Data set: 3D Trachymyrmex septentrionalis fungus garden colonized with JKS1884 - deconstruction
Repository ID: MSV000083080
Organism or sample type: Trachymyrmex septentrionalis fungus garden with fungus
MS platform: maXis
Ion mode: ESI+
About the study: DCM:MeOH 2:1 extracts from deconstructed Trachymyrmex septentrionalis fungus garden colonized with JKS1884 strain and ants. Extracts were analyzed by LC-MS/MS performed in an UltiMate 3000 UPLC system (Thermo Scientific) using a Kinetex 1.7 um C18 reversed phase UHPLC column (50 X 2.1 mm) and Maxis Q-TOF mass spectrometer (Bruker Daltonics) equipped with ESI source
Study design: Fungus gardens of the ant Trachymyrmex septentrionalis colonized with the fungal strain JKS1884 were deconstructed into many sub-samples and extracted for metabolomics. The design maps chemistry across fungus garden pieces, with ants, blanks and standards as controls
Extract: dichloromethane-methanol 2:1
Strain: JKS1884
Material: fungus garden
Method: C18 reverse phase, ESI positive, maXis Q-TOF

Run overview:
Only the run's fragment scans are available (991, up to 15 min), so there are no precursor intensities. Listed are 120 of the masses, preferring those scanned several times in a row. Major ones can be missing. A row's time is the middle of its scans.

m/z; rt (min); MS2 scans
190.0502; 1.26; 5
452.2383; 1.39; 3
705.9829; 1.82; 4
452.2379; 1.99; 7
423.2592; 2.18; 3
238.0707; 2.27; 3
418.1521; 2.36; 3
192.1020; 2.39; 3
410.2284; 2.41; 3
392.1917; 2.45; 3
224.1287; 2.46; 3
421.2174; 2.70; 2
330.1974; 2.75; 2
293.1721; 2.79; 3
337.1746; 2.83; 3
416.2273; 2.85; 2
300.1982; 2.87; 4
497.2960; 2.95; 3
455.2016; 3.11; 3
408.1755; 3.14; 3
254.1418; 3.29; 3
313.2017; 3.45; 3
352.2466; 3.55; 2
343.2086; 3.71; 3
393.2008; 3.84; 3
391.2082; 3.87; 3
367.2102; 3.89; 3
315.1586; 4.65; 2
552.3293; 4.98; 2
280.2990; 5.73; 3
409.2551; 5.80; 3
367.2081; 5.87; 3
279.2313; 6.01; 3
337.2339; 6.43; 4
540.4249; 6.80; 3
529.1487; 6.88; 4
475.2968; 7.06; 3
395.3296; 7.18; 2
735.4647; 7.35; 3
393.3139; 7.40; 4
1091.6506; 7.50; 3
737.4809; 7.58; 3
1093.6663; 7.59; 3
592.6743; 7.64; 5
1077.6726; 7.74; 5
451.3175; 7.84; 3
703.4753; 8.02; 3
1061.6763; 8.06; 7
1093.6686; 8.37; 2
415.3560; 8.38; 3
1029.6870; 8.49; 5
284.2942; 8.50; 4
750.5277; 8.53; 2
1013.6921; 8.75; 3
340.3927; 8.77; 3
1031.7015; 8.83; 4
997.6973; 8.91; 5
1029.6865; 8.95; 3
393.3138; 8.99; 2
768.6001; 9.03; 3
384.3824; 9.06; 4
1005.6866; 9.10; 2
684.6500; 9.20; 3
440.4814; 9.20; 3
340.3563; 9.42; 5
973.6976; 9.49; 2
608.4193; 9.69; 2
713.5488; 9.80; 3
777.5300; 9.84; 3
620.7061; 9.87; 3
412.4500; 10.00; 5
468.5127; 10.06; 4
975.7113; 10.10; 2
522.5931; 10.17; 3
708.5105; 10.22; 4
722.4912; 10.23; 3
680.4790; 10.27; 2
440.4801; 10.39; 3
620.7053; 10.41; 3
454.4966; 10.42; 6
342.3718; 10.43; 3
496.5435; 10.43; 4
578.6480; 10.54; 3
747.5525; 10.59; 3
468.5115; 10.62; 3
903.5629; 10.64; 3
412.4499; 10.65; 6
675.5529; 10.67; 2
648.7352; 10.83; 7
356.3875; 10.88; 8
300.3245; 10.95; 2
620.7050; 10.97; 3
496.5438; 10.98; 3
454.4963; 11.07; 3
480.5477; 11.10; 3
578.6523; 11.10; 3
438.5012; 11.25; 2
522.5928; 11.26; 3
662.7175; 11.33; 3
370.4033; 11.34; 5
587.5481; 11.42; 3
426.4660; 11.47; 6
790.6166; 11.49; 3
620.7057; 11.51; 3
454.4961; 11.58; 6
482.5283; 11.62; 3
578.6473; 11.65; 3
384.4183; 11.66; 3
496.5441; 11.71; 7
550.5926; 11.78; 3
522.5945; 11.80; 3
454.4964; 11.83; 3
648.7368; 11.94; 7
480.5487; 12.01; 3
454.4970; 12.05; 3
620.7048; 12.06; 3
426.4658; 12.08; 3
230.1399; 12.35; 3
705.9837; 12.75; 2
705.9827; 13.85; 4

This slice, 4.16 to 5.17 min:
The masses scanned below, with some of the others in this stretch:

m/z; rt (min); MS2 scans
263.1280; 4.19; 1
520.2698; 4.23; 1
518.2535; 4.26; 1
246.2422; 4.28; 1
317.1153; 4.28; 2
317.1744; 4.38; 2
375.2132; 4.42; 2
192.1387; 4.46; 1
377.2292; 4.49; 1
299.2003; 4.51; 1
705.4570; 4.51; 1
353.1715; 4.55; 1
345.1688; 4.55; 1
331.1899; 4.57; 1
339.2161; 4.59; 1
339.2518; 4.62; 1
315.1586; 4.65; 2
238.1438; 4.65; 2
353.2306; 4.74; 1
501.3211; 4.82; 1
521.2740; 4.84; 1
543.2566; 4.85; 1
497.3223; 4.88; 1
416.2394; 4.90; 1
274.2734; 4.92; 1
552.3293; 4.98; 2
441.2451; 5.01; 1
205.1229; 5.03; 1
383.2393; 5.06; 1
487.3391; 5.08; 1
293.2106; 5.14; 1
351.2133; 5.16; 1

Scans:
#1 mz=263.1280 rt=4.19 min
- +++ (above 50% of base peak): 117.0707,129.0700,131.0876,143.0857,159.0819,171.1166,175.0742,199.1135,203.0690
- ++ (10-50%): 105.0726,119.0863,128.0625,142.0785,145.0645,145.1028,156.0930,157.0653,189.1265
Ion C15H19O4+, likely [M+H]+ of C15H18O4; structure open.

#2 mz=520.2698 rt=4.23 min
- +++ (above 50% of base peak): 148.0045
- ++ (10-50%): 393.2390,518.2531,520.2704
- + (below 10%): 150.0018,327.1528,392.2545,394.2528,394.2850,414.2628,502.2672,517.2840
Ion C26H43NNaO6S+, likely [M+Na]+ of C26H43NO6S; structure open. Estimated probability 0.81. Class: Steroids and steroid derivatives.
Assigned peaks:
- 148.0045 C2H7NNaO3S+
- 394.2528 C24H37NNaS+
- 520.2704 C26H43NNaO6S+ precursor

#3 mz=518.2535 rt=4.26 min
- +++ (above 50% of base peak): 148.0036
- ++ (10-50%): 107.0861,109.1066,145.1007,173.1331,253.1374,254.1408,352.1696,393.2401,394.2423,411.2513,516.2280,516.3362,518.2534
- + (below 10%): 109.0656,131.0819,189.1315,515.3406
Ion formula probably C26H41NNaO6S+. Estimated probability 0.79.
Assigned peaks:
- 107.0861 C8H11+
- 109.0656 C7H9O+
- 145.1007 C11H13+
- 173.1331 C13H17+
- 189.1315 C10H21OS+
- 393.2401 C24H34NaO3+
- 411.2513 C24H36NaO4+
- 518.2534 C26H41NNaO6S+ precursor

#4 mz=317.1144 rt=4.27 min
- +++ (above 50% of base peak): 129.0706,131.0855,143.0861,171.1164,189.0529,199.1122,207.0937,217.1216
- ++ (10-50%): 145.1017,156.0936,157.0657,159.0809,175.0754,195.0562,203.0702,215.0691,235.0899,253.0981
C15H21ClO5, [M+H]+: Heptelidic acid chlorohydrin or an isomer (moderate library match). CC(C)C1CCC(O)(CCl)C2C(=O)OCC(C(=O)O)=CC12. Belongs to Prenol lipids.
Assigned peaks:
- 129.0706 C10H9+
- 131.0855 C10H11+
- 143.0861 C11H11+
- 145.1017 C11H13+
- 156.0936 C12H12+•
- 157.0657 C11H9O+
- 159.0809 C11H11O+
- 171.1164 C13H15+
- 199.1122 C14H15O+
- 203.0702 C12H11O3+
- 207.0937 C13H16Cl+
- 217.1216 C14H17O2+
- 235.0899 C14H16ClO+
- 253.0981 C14H18ClO2+

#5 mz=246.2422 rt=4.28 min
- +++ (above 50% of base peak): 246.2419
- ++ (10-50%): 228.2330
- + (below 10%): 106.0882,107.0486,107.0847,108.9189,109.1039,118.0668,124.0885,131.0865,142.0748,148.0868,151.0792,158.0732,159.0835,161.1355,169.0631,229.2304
Ion formula probably C14H32NO2+.

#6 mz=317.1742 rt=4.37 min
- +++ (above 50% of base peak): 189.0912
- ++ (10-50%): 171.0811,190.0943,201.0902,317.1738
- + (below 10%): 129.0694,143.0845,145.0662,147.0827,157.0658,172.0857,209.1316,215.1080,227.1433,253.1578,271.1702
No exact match. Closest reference: 1,4a-dimethyl-9-oxo-7-propan-2-yl-3,4,10,10a-tetrahydro-2H-phenanthrene-1-carboxylic acid, CC(C)c1ccc2c(c1)C(=O)CC1C(C)(C(=O)O)CCCC21C ([M+H]+ 315.1955), shifted by +1.9793 (+O -CH2). 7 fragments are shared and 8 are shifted. That gives C19H24O4 ([M+H]+). Treat the relationship as a lead only.
Assigned peaks:
- 157.0658 C11H9O+
- 171.0811 C12H11O+
- 189.0912 C12H13O2+
- 215.1080 C14H15O2+
- 227.1433 C16H19O+
- 253.1578 C18H21O+
- 271.1702 C18H23O2+
- 317.1738 C19H25O4+ precursor

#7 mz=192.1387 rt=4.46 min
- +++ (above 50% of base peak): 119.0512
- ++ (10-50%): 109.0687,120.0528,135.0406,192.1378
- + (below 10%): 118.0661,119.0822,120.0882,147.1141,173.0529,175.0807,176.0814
Composition C12H18NO+; not identified further. Much of the strong signal is not assigned to this ion.

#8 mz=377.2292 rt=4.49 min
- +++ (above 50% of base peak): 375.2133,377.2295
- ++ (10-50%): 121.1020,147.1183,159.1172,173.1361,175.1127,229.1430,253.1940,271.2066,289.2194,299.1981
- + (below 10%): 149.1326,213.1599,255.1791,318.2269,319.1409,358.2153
Ion formula probably C20H34NaO5+.

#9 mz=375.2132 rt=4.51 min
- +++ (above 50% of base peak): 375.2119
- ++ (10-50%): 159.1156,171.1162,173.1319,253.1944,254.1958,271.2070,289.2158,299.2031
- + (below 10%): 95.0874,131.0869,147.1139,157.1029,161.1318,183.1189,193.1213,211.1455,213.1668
No confident formula. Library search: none.

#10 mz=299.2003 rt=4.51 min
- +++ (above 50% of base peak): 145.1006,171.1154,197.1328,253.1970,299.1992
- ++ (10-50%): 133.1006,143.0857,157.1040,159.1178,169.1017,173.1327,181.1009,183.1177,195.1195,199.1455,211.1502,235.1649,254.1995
Composition C20H27O2+; not identified further. Estimated probability 0.99. Class: Prenol lipids.
Assigned peaks:
- 133.1006 C10H13+
- 143.0857 C11H11+
- 145.1006 C11H13+
- 159.1178 C12H15+
- 169.1017 C13H13+
- 173.1327 C13H17+
- 181.1009 C14H13+
- 183.1177 C14H15+
- 197.1328 C15H17+
- 253.1970 C19H25+
- 299.1992 C20H27O2+ precursor

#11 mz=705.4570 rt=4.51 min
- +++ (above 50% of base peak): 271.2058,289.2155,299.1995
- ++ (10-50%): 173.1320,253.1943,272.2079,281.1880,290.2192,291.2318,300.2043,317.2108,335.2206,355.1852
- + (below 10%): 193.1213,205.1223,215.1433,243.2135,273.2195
Ion formula probably C40H65O10+. This ion alone may not settle the call. Estimated probability 0.73.
Assigned peaks:
- 173.1320 C13H17+
- 205.1223 C13H17O2+
- 215.1433 C15H19O+
- 253.1943 C19H25+
- 271.2058 C19H27O+
- 289.2155 C19H29O2+
- 291.2318 C19H31O2+
- 299.1995 C20H27O2+
- 317.2108 C20H29O3+
- 335.2206 C20H31O4+

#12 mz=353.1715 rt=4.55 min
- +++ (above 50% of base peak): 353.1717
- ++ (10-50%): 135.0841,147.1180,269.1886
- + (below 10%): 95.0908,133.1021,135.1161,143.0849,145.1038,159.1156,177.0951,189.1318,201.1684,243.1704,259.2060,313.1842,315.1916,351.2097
Ion formula probably C20H26NaO4+.

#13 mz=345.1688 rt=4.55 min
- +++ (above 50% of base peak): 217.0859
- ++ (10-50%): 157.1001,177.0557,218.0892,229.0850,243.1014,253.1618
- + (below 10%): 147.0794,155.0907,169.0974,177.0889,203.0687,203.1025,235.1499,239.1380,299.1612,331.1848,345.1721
Composition C20H25O5+; not identified further. This scan alone may not settle the call. Estimated probability 0.97.
Assigned peaks:
- 177.0557 C10H9O3+
- 217.0859 C13H13O3+
- 243.1014 C15H15O3+
- 345.1721 C20H25O5+ precursor

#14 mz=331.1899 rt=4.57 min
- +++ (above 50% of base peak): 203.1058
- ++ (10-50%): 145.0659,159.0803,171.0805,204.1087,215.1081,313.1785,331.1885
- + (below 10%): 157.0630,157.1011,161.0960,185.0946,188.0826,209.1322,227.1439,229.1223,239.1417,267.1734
Composition C20H27O4+; not identified further.

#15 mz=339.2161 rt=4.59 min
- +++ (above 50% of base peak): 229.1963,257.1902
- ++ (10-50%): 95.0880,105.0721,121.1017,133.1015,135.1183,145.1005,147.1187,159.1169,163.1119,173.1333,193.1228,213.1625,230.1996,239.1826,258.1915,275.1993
Ion C19H31O5+, likely [M+H]+ of C19H30O5; structure open. This scan alone may not settle the call. Estimated probability 0.79.
Assigned peaks:
- 121.1017 C9H13+
- 133.1015 C10H13+
- 145.1005 C11H13+
- 159.1169 C12H15+
- 163.1119 C11H15O+
- 173.1333 C13H17+
- 193.1228 C12H17O2+
- 229.1963 C17H25+
- 257.1902 C18H25O+

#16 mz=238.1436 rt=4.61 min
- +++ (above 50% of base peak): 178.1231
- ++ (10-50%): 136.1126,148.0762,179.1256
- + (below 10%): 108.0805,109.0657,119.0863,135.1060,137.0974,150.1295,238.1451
Ion C13H20NO3+, likely [M+H]+ of C13H19NO3; structure open. Estimated probability 0.83.
Assigned peaks:
- 109.0657 C7H9O+
- 136.1126 C9H14N+
- 148.0762 C9H10NO+
- 178.1231 C11H16NO+
- 238.1451 C13H20NO3+ precursor

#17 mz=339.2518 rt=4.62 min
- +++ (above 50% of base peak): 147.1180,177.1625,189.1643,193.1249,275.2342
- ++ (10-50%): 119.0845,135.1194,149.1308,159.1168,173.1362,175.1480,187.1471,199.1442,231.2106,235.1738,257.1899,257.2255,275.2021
Ion C20H35O4+, likely [M+H]+ of C20H34O4; structure open.

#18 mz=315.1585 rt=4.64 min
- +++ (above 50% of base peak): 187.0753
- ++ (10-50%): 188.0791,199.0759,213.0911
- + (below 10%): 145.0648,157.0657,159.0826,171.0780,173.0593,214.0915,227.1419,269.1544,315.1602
Tentatively CC(=O)c1ccc2c(c1)C(=O)CC1C(C)(C(=O)O)CCCC21C (C19H22O4, [M+H]+). Estimated probability 0.60. Class: Prenol lipids.
Candidates for C19H22O4 [M+H]+, with the chance of each:
- 60% CC(=O)c1ccc2c(c1)C(=O)CC1C(C)(C(=O)O)CCCC21C
- 40% something else
Assigned peaks:
- 145.0648 C10H9O+
- 157.0657 C11H9O+
- 173.0593 C11H9O2+
- 187.0753 C12H11O2+
- 199.0759 C13H11O2+
- 213.0911 C14H13O2+
- 315.1602 C19H23O4+ precursor

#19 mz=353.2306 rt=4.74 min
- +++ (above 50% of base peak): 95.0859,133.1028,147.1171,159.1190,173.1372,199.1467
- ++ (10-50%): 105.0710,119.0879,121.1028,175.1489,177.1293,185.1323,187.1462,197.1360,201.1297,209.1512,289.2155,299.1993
Composition C20H33O5+; not identified further. This scan alone may not settle the call.

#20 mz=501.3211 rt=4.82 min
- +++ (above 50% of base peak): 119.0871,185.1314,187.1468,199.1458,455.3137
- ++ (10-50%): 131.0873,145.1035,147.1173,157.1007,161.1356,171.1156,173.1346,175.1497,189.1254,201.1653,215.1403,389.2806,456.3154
Composition C30H45O6+; not identified further.

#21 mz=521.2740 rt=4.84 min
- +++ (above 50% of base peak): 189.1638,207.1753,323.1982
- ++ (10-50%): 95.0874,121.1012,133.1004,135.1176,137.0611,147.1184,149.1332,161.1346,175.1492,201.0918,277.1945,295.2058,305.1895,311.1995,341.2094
Ion C28H41O9+, likely [M+H]+ of C28H40O9; structure open. Estimated probability 0.84.
Assigned peaks:
- 121.1012 C9H13+
- 135.1176 C10H15+
- 149.1332 C11H17+
- 175.1492 C13H19+
- 189.1638 C14H21+
- 201.0918 C13H13O2+
- 207.1753 C14H23O+
- 277.1945 C21H25+
- 295.2058 C21H27O+
- 311.1995 C21H27O2+

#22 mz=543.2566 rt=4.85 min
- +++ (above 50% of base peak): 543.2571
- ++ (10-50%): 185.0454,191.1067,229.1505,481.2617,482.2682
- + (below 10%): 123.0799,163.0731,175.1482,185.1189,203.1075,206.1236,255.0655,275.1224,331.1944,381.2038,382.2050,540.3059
Comes out with scan 21, and the two masses fit one molecule, C28H40O9, as [M+H]+ there and [M+Na]+ here. That would make the ion C28H40NaO9+.

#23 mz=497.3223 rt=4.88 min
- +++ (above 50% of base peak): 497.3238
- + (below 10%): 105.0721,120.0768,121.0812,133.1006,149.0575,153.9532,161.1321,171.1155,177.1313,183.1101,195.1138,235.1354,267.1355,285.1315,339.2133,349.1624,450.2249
Ion formula probably C29H46NaO5+.

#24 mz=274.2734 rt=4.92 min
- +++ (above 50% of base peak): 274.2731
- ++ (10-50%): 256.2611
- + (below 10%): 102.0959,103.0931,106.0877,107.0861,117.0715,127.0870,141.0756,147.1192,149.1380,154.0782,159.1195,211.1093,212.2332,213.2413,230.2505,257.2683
Ion formula probably C16H36NO2+.

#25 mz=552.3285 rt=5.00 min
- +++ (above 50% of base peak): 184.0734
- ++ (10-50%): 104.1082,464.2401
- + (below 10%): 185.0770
Ion C26H51NO9P+, likely [M+H]+ of C26H50NO9P; structure open. Estimated probability 0.98. Class: Glycerophospholipids.
Assigned peaks:
- 104.1082 C5H14NO+
- 184.0734 C5H15NO4P+
- 464.2401 C21H39NO8P+

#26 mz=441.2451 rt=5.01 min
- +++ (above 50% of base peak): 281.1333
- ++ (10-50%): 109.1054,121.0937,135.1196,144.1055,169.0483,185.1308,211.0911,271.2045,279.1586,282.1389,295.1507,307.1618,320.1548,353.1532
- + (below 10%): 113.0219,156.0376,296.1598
No confident formula. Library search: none.

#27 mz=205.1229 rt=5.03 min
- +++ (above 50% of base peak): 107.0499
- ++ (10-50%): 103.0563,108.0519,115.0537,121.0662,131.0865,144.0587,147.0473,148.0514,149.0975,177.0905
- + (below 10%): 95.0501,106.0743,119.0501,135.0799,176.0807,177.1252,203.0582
Composition C13H17O2+; not identified further. This scan alone may not settle the call. Estimated probability 0.90.
Assigned peaks:
- 95.0501 C6H7O+
- 107.0499 C7H7O+
- 115.0537 C9H7+
- 119.0501 C8H7O+
- 131.0865 C10H11+
- 135.0799 C9H11O+
- 148.0514 C9H8O2+•
- 177.0905 C11H13O2+

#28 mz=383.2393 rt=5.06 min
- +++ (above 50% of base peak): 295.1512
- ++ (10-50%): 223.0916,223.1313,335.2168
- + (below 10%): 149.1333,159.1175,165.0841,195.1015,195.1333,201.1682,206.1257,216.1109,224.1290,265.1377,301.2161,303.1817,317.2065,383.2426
Ion C19H36NaO6+, likely [M+Na]+ of C19H36O6; structure open. This scan alone may not settle the call. Estimated probability 0.92.
Assigned peaks:
- 149.1333 C11H17+
- 159.1175 C12H15+
- 195.1015 C11H15O3+
- 223.1313 C11H20NaO3+
- 295.1512 C14H24NaO5+
- 303.1817 C15H27O6+
- 383.2426 C19H36NaO6+ precursor

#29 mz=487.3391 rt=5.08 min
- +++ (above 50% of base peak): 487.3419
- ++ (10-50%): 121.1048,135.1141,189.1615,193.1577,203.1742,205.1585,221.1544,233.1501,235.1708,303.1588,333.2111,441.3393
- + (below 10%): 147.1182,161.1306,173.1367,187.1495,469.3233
Ion formula probably C30H47O5+.

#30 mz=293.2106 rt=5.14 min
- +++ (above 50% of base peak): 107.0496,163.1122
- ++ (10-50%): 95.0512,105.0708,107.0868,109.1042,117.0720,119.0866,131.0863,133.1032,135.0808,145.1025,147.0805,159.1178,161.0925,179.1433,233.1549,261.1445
Composition C18H29O3+; not identified further. Estimated probability 1.00.
Assigned peaks:
- 105.0708 C8H9+
- 107.0496 C7H7O+
- 119.0866 C9H11+
- 131.0863 C10H11+
- 135.0808 C9H11O+
- 147.0805 C10H11O+
- 159.1178 C12H15+
- 163.1122 C11H15O+
- 179.1433 C12H19O+
- 233.1549 C15H21O2+

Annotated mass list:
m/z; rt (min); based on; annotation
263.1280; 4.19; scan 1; probably C15H18O4 [M+H]+
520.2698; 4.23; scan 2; probably C26H43NO6S [M+Na]+
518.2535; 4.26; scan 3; tentatively C26H41NNaO6S+
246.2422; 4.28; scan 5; tentatively C14H32NO2+
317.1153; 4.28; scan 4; tentatively Heptelidic acid chlorohydrin or an isomer, C15H21ClO5 [M+H]+
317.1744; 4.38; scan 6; probably C19H24O4 [M+H]+
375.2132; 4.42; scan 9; no label
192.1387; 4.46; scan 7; probably C12H18NO+ (the spectrum may be mixed)
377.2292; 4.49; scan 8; tentatively C20H34NaO5+
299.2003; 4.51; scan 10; C20H27O2+
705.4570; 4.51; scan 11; tentatively C40H65O10+
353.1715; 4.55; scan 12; tentatively C20H26NaO4+
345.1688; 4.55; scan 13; probably C20H25O5+
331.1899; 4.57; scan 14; probably C20H27O4+
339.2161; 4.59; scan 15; probably C19H30O5 [M+H]+
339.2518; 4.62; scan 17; probably C20H34O4 [M+H]+
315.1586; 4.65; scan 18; tentatively CC(=O)c1ccc2c(c1)C(=O)CC1C(C)(C(=O)O)CCCC21C, C19H22O4 [M+H]+
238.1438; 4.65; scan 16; probably C13H19NO3 [M+H]+
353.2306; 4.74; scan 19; probably C20H33O5+
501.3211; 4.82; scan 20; probably C30H45O6+
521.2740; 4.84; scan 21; probably C28H40O9 [M+H]+
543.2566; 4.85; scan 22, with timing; probably [M+Na]+ of the molecule that gives 521.2740 (C28H40O9)
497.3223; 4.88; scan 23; tentatively C29H46NaO5+
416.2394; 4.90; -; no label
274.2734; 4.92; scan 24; tentatively C16H36NO2+
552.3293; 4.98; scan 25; probably C26H50NO9P [M+H]+
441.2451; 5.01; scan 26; no label
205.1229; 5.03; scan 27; probably C13H17O2+
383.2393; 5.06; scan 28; probably C19H36O6 [M+Na]+
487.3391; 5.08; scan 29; tentatively C30H47O5+
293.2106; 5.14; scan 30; C18H29O3+
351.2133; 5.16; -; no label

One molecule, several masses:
- At 4.84 min, 2 masses probably come from one molecule, C28H40O9: 521.2740 [M+H]+ and 543.2566 [M+Na]+.